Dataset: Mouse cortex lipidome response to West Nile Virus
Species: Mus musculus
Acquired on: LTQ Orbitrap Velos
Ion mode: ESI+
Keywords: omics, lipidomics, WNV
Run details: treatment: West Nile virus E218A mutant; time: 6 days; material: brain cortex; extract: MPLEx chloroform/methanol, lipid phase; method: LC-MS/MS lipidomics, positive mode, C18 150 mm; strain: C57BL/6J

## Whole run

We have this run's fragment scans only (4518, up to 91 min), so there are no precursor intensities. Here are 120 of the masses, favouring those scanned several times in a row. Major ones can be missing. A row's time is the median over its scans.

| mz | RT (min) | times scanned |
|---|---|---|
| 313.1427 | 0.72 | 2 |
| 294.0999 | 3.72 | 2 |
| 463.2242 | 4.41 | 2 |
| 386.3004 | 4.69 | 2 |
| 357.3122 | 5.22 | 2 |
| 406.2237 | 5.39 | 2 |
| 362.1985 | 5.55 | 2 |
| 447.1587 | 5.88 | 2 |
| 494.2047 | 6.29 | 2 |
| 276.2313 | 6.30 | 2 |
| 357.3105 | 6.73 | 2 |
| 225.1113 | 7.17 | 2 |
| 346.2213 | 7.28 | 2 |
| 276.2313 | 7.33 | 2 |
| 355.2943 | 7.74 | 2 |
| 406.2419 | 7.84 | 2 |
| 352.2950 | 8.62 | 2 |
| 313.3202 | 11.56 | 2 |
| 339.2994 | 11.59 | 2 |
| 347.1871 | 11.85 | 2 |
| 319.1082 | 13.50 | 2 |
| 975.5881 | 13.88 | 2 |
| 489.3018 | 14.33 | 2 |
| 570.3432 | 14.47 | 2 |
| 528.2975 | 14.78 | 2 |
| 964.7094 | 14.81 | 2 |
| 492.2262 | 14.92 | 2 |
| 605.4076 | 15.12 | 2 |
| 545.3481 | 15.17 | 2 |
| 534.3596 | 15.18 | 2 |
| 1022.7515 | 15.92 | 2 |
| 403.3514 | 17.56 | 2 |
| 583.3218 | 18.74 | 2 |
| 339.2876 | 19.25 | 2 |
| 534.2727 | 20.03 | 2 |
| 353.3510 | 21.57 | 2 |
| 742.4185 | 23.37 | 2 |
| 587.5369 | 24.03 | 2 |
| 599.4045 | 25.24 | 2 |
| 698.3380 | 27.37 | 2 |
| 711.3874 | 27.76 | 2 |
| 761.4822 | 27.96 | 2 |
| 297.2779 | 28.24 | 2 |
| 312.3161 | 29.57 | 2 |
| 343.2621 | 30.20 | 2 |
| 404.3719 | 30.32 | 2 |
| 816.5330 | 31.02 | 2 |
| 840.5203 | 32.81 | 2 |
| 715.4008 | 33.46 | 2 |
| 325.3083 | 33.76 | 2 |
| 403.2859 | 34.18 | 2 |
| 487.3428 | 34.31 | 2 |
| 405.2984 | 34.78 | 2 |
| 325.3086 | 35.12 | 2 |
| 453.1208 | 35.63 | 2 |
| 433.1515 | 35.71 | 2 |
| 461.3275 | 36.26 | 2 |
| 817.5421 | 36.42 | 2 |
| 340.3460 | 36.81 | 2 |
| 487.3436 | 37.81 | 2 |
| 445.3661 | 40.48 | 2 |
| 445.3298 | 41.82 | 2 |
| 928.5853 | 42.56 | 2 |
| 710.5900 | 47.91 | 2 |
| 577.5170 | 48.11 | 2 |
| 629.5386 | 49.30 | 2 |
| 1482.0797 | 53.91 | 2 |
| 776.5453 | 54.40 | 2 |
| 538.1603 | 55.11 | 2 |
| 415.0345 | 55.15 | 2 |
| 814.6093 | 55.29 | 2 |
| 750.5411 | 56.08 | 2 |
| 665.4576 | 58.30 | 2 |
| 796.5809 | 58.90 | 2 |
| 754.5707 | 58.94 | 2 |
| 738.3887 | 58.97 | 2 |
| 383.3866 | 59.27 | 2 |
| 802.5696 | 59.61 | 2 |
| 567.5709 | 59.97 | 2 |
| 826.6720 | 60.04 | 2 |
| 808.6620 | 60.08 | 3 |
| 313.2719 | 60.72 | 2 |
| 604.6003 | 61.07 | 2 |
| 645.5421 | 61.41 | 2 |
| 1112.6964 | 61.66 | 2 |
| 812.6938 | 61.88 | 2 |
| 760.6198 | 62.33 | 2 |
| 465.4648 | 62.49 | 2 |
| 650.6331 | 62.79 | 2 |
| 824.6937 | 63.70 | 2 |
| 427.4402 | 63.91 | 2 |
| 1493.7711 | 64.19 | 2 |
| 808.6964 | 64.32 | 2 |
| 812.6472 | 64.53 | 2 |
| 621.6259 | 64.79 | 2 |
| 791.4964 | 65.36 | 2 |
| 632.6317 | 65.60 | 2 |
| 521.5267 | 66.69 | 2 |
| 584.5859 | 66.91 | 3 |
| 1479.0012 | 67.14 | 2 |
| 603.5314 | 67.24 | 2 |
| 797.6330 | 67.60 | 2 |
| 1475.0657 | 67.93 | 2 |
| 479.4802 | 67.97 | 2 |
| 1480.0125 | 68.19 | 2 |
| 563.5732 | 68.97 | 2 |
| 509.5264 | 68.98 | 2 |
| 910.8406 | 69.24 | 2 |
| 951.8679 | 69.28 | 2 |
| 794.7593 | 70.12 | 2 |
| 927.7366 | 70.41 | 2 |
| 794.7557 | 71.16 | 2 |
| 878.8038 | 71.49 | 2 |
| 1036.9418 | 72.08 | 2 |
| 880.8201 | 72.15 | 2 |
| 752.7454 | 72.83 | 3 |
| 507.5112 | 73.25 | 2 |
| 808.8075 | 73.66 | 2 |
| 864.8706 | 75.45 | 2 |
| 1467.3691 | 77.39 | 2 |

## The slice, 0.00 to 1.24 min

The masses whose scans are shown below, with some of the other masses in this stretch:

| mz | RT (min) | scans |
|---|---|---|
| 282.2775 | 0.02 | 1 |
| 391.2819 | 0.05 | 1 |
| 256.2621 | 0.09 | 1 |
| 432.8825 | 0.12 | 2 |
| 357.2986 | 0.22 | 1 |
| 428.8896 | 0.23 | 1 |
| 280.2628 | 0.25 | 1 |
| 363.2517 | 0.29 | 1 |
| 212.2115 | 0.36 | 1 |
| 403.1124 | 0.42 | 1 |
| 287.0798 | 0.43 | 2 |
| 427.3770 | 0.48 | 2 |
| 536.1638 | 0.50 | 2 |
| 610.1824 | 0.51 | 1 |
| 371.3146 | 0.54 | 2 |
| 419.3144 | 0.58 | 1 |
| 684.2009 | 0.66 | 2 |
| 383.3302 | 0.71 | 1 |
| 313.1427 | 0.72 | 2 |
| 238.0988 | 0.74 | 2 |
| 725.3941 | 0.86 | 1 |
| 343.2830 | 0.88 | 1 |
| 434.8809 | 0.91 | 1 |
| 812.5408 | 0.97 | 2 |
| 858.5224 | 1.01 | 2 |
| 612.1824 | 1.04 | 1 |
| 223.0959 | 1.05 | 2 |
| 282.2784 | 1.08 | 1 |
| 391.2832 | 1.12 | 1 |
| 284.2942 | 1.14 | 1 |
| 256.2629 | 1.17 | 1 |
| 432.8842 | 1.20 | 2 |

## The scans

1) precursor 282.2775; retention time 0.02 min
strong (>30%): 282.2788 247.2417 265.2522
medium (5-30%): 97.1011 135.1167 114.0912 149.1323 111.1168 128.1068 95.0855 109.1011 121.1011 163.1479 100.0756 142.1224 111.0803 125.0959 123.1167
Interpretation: A weak lead: FA 18:1 amide, C18H35NO, [M+H]+. Confidence 0.50.
Peak formulas, by exact mass:
  95.0855 = C7H11+
  97.1011 = C7H13+
  100.0756 = C5H10NO+
  109.1011 = C8H13+
  111.0803 = C7H11O+
  111.1168 = C8H15+
  114.0912 = C6H12NO+
  121.1011 = C9H13+
  123.1167 = C9H15+
  125.0959 = C8H13O+
  128.1068 = C7H14NO+
  135.1167 = C10H15+
  142.1224 = C8H16NO+
  149.1323 = C11H17+
  247.2417 = C18H31+ (H2O + NH3 lost)
  265.2522 = C18H33O+ (NH3 lost)
  282.2788 = C18H36NO+ (precursor)

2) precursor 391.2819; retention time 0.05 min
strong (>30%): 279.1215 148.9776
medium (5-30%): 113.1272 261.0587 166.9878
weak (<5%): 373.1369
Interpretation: Best ion formula, uncertain: C24H39O4+. This scan alone may not settle the call. Much of the strong signal is not assigned to this ion.

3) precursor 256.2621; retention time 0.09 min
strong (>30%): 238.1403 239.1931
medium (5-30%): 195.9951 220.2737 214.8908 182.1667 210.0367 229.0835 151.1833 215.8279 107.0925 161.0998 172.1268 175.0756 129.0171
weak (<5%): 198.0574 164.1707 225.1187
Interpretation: Best ion formula, uncertain: C16H34NO+. This scan alone may not settle the call.

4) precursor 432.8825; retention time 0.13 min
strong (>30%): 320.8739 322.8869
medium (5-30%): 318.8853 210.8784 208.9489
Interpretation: Likely inorganic or metal-containing ion. This scan alone may not settle the call. Confidence 0.75.

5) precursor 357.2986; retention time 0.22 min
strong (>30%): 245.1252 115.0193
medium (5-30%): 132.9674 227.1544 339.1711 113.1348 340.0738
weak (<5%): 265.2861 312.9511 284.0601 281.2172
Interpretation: Best ion formula, uncertain: C21H41O4+. This scan alone may not settle the call. Much of the strong signal is not assigned to this ion.

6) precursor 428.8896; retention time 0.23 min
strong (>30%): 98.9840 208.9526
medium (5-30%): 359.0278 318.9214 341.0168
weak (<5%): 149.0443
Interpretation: [M+H]+ of C9H15Cl6O4P; probably Tris(1,3-dichloro-2-propyl) phosphate, O=P(OC(CCl)CCl)(OC(CCl)CCl)OC(CCl)CCl or a near isomer. Confidence 0.77. Likely class: Organic phosphoric acids and derivatives.
Ranked candidates for C9H15Cl6O4P [M+H]+:
  40% Tris(1,3-dichloro-2-propyl) phosphate, O=P(OC(CCl)CCl)(OC(CCl)CCl)OC(CCl)CCl
  60% other
Peak formulas, by exact mass:
  208.9526 = C3H8Cl2O4P+

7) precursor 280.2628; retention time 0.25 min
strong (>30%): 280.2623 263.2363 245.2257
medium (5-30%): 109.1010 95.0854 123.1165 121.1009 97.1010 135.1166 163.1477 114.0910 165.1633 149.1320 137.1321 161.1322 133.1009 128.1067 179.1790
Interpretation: Ion C18H34NO+, likely [M+H]+ of C18H33NO; structure open. Confidence 0.87. Likely class: Fatty Acyls.
Peak formulas, by exact mass:
  95.0854 = C7H11+
  97.1010 = C7H13+
  109.1010 = C8H13+
  114.0910 = C6H12NO+
  121.1009 = C9H13+
  123.1165 = C9H15+
  128.1067 = C7H14NO+
  133.1009 = C10H13+
  135.1166 = C10H15+
  137.1321 = C10H17+
  149.1320 = C11H17+
  163.1477 = C12H19+
  165.1633 = C12H21+
  179.1790 = C13H23+
  245.2257 = C18H29+ (H2O + NH3 lost)
  263.2363 = C18H31O+ (NH3 lost)
  280.2623 = C18H34NO+ (precursor)

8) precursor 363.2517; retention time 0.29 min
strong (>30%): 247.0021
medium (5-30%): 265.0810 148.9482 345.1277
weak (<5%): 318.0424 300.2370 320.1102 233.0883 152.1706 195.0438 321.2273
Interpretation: Best ion formula, uncertain: C22H35O4+. This scan alone may not settle the call. Much of the strong signal is not assigned to this ion.

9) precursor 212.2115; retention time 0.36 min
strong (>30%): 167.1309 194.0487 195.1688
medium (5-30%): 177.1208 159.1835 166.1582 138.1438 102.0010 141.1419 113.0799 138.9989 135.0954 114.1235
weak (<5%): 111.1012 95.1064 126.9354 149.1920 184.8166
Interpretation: The ion is C12H26N3+. This scan alone may not settle the call. Much of the strong signal is not assigned to this ion.

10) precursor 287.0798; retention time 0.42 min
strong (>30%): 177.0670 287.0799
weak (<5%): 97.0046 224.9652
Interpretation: Best ion formula, uncertain: C9H21O6P2+. Confidence 0.67.
Ranked candidates for C9H20O6P2 [M+H]+:
  29% CCC1(COP(C)(=O)OC)COP(C)(=O)OC1
  71% other
Peak formulas, by exact mass:
  177.0670 = C7H14O3P+
  287.0799 = C9H21O6P2+ (precursor)

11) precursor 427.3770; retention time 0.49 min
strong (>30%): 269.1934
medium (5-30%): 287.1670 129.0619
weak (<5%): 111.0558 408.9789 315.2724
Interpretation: The ion is C26H51O4+. This scan alone may not settle the call. Much of the strong signal is not assigned to this ion.

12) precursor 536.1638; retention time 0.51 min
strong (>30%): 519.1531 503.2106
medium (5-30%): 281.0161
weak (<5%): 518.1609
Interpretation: Likely siloxane background ion. This scan alone may not settle the call. Confidence 0.93.

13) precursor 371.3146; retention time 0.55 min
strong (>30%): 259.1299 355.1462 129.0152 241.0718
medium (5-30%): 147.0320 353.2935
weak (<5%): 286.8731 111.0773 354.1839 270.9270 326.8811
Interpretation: The ion is C22H43O4+. This scan alone may not settle the call. Much of the strong signal is not assigned to this ion.

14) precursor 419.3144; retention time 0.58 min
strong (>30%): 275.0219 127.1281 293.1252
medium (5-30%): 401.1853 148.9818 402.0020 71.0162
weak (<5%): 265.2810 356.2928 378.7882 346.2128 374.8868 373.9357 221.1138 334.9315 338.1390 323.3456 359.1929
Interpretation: Best ion formula, uncertain: C26H43O4+. This scan alone may not settle the call. Much of the strong signal is not assigned to this ion.

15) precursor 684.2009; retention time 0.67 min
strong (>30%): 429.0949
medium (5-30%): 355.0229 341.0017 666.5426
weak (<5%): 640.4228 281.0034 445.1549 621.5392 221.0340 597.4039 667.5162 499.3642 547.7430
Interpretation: Likely siloxane background ion. This scan alone may not settle the call. Confidence 0.93.

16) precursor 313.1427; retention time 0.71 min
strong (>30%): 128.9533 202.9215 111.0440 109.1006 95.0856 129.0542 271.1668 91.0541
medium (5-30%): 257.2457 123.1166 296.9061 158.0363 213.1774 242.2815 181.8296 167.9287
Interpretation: Best ion formula, uncertain: C19H21O4+. This scan alone may not settle the call.

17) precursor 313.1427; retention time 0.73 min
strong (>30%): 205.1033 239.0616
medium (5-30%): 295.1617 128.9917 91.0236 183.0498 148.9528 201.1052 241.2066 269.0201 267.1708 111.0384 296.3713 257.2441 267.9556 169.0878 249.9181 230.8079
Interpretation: Best ion formula, uncertain: C19H21O4+. This scan alone may not settle the call.

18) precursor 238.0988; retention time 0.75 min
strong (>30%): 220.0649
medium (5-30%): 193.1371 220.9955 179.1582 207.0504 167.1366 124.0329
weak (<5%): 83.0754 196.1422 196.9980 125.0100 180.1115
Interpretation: The ion is C13H17ClNO+. Confidence 0.98. Likely class: Benzene and substituted derivatives. This scan alone may not settle the call.
Peak formulas, by exact mass:
  220.0649 = C13H13ClO+•

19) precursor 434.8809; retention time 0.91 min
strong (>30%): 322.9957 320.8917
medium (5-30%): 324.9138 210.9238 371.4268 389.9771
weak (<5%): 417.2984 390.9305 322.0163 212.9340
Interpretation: Likely inorganic or metal-containing ion. This scan alone may not settle the call. Confidence 0.78.

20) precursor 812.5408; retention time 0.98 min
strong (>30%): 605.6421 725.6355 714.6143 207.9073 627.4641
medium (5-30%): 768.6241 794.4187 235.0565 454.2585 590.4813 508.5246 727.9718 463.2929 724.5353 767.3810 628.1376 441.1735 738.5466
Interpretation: Best ion formula, uncertain: C44H79NO10P+. Much of the strong signal is not assigned to this ion.

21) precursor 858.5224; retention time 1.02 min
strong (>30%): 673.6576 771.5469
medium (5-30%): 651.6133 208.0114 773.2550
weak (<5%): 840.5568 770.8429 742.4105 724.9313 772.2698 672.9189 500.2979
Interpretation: The ion is C46H78NNaO10P+. This scan alone may not settle the call. Much of the strong signal is not assigned to this ion.

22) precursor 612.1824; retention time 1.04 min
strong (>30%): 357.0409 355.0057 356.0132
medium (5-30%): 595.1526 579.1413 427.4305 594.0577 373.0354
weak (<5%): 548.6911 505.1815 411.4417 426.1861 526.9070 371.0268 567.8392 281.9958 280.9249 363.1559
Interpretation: Likely siloxane background ion. This scan alone may not settle the call. Confidence 0.87.

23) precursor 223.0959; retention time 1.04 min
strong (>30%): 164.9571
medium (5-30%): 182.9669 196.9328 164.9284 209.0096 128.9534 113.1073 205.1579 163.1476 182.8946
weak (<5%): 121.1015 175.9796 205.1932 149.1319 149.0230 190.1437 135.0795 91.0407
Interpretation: Best ion formula, uncertain: C12H15O4+. This spectrum alone may not be enough to confirm it.

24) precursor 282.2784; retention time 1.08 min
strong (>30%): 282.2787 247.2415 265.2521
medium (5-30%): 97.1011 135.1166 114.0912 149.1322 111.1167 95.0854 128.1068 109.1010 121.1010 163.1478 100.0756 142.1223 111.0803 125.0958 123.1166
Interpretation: A weak lead: FA 18:1 amide, C18H35NO, [M+H]+. Confidence 0.53.
Peak formulas, by exact mass:
  95.0854 = C7H11+
  97.1011 = C7H13+
  100.0756 = C5H10NO+
  109.1010 = C8H13+
  111.0803 = C7H11O+
  111.1167 = C8H15+
  114.0912 = C6H12NO+
  121.1010 = C9H13+
  123.1166 = C9H15+
  125.0958 = C8H13O+
  128.1068 = C7H14NO+
  135.1166 = C10H15+
  142.1223 = C8H16NO+
  149.1322 = C11H17+
  247.2415 = C18H31+ (H2O + NH3 lost)
  265.2521 = C18H33O+ (NH3 lost)
  282.2787 = C18H36NO+ (precursor)

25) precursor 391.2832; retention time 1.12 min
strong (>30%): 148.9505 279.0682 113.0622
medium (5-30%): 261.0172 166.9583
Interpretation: Best ion formula, uncertain: C24H39O4+. This scan alone may not settle the call. Much of the strong signal is not assigned to this ion.

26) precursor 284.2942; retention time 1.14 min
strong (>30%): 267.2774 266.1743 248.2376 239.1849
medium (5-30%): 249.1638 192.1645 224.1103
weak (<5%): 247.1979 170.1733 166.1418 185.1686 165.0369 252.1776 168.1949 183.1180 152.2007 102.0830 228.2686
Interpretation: Best ion formula, uncertain: C18H38NO+.

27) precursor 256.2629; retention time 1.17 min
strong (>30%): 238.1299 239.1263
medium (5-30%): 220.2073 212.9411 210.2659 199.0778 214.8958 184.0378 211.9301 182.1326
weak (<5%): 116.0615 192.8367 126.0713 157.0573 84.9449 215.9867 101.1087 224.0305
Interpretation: Best ion formula, uncertain: C16H34NO+. This scan alone may not settle the call.

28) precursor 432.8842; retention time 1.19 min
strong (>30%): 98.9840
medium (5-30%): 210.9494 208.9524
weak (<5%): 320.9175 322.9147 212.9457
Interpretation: Likely inorganic or metal-containing ion. Confidence 0.80.

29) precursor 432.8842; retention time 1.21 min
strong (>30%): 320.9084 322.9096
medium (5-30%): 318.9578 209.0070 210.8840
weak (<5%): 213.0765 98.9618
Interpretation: Likely inorganic or metal-containing ion. Confidence 0.80.

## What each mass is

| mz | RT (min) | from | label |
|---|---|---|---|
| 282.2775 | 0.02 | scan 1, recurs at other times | tentatively FA 18:1 amide, C18H35NO [M+H]+, usually a lab contaminant (perhaps background, or a peak's tail) |
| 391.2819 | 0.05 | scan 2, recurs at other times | tentatively C24H39O4+ (the spectrum may be mixed) (perhaps background, or a peak's tail) |
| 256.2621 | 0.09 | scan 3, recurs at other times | tentatively C16H34NO+ (perhaps background, or a peak's tail) |
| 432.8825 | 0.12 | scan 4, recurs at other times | probably an inorganic or metal-containing ion (perhaps background, or a peak's tail) |
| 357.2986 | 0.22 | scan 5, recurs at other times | tentatively C21H41O4+ (the spectrum may be mixed) (perhaps background, or a peak's tail) |
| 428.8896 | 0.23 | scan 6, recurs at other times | likely Tris(1,3-dichloro-2-propyl) phosphate or an isomer, C9H15Cl6O4P [M+H]+, usually a lab contaminant (perhaps background, or a peak's tail) |
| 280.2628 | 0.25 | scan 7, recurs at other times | probably C18H33NO [M+H]+ (perhaps background, or a peak's tail) |
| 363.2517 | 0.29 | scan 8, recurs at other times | tentatively C22H35O4+ (the spectrum may be mixed) (perhaps background, or a peak's tail) |
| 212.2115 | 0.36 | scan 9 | probably C12H26N3+ (the spectrum may be mixed) |
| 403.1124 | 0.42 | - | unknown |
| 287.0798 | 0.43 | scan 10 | tentatively C9H21O6P2+ |
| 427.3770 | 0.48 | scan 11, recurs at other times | probably C26H51O4+ (the spectrum may be mixed) (perhaps background, or a peak's tail) |
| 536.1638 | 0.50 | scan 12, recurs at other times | probably a siloxane background ion (perhaps background, or a peak's tail) |
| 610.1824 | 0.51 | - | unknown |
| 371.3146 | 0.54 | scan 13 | probably C22H43O4+ (the spectrum may be mixed) |
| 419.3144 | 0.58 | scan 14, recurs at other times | tentatively C26H43O4+ (the spectrum may be mixed) (perhaps background, or a peak's tail) |
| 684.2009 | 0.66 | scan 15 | probably a siloxane background ion |
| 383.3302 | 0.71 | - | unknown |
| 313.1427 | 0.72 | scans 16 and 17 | tentatively C19H21O4+ |
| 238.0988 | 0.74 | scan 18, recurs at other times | probably C13H17ClNO+ (perhaps background, or a peak's tail) |
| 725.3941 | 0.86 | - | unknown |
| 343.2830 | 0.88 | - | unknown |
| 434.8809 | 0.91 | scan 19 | probably an inorganic or metal-containing ion |
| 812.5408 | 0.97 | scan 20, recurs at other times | tentatively C44H79NO10P+ (the spectrum may be mixed) (perhaps background, or a peak's tail) |
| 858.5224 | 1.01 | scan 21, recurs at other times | probably C46H78NNaO10P+ (the spectrum may be mixed) (perhaps background, or a peak's tail) |
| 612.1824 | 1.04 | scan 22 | probably a siloxane background ion |
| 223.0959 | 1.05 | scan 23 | tentatively C12H15O4+ |
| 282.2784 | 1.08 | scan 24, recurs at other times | tentatively FA 18:1 amide, C18H35NO [M+H]+, usually a lab contaminant (perhaps background, or a peak's tail) |
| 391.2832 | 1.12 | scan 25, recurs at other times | tentatively C24H39O4+ (the spectrum may be mixed) (perhaps background, or a peak's tail) |
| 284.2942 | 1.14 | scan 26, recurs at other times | tentatively C18H38NO+ (perhaps background, or a peak's tail) |
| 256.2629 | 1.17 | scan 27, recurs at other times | tentatively C16H34NO+ (perhaps background, or a peak's tail) |
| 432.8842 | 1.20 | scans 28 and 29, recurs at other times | probably an inorganic or metal-containing ion (perhaps background, or a peak's tail) |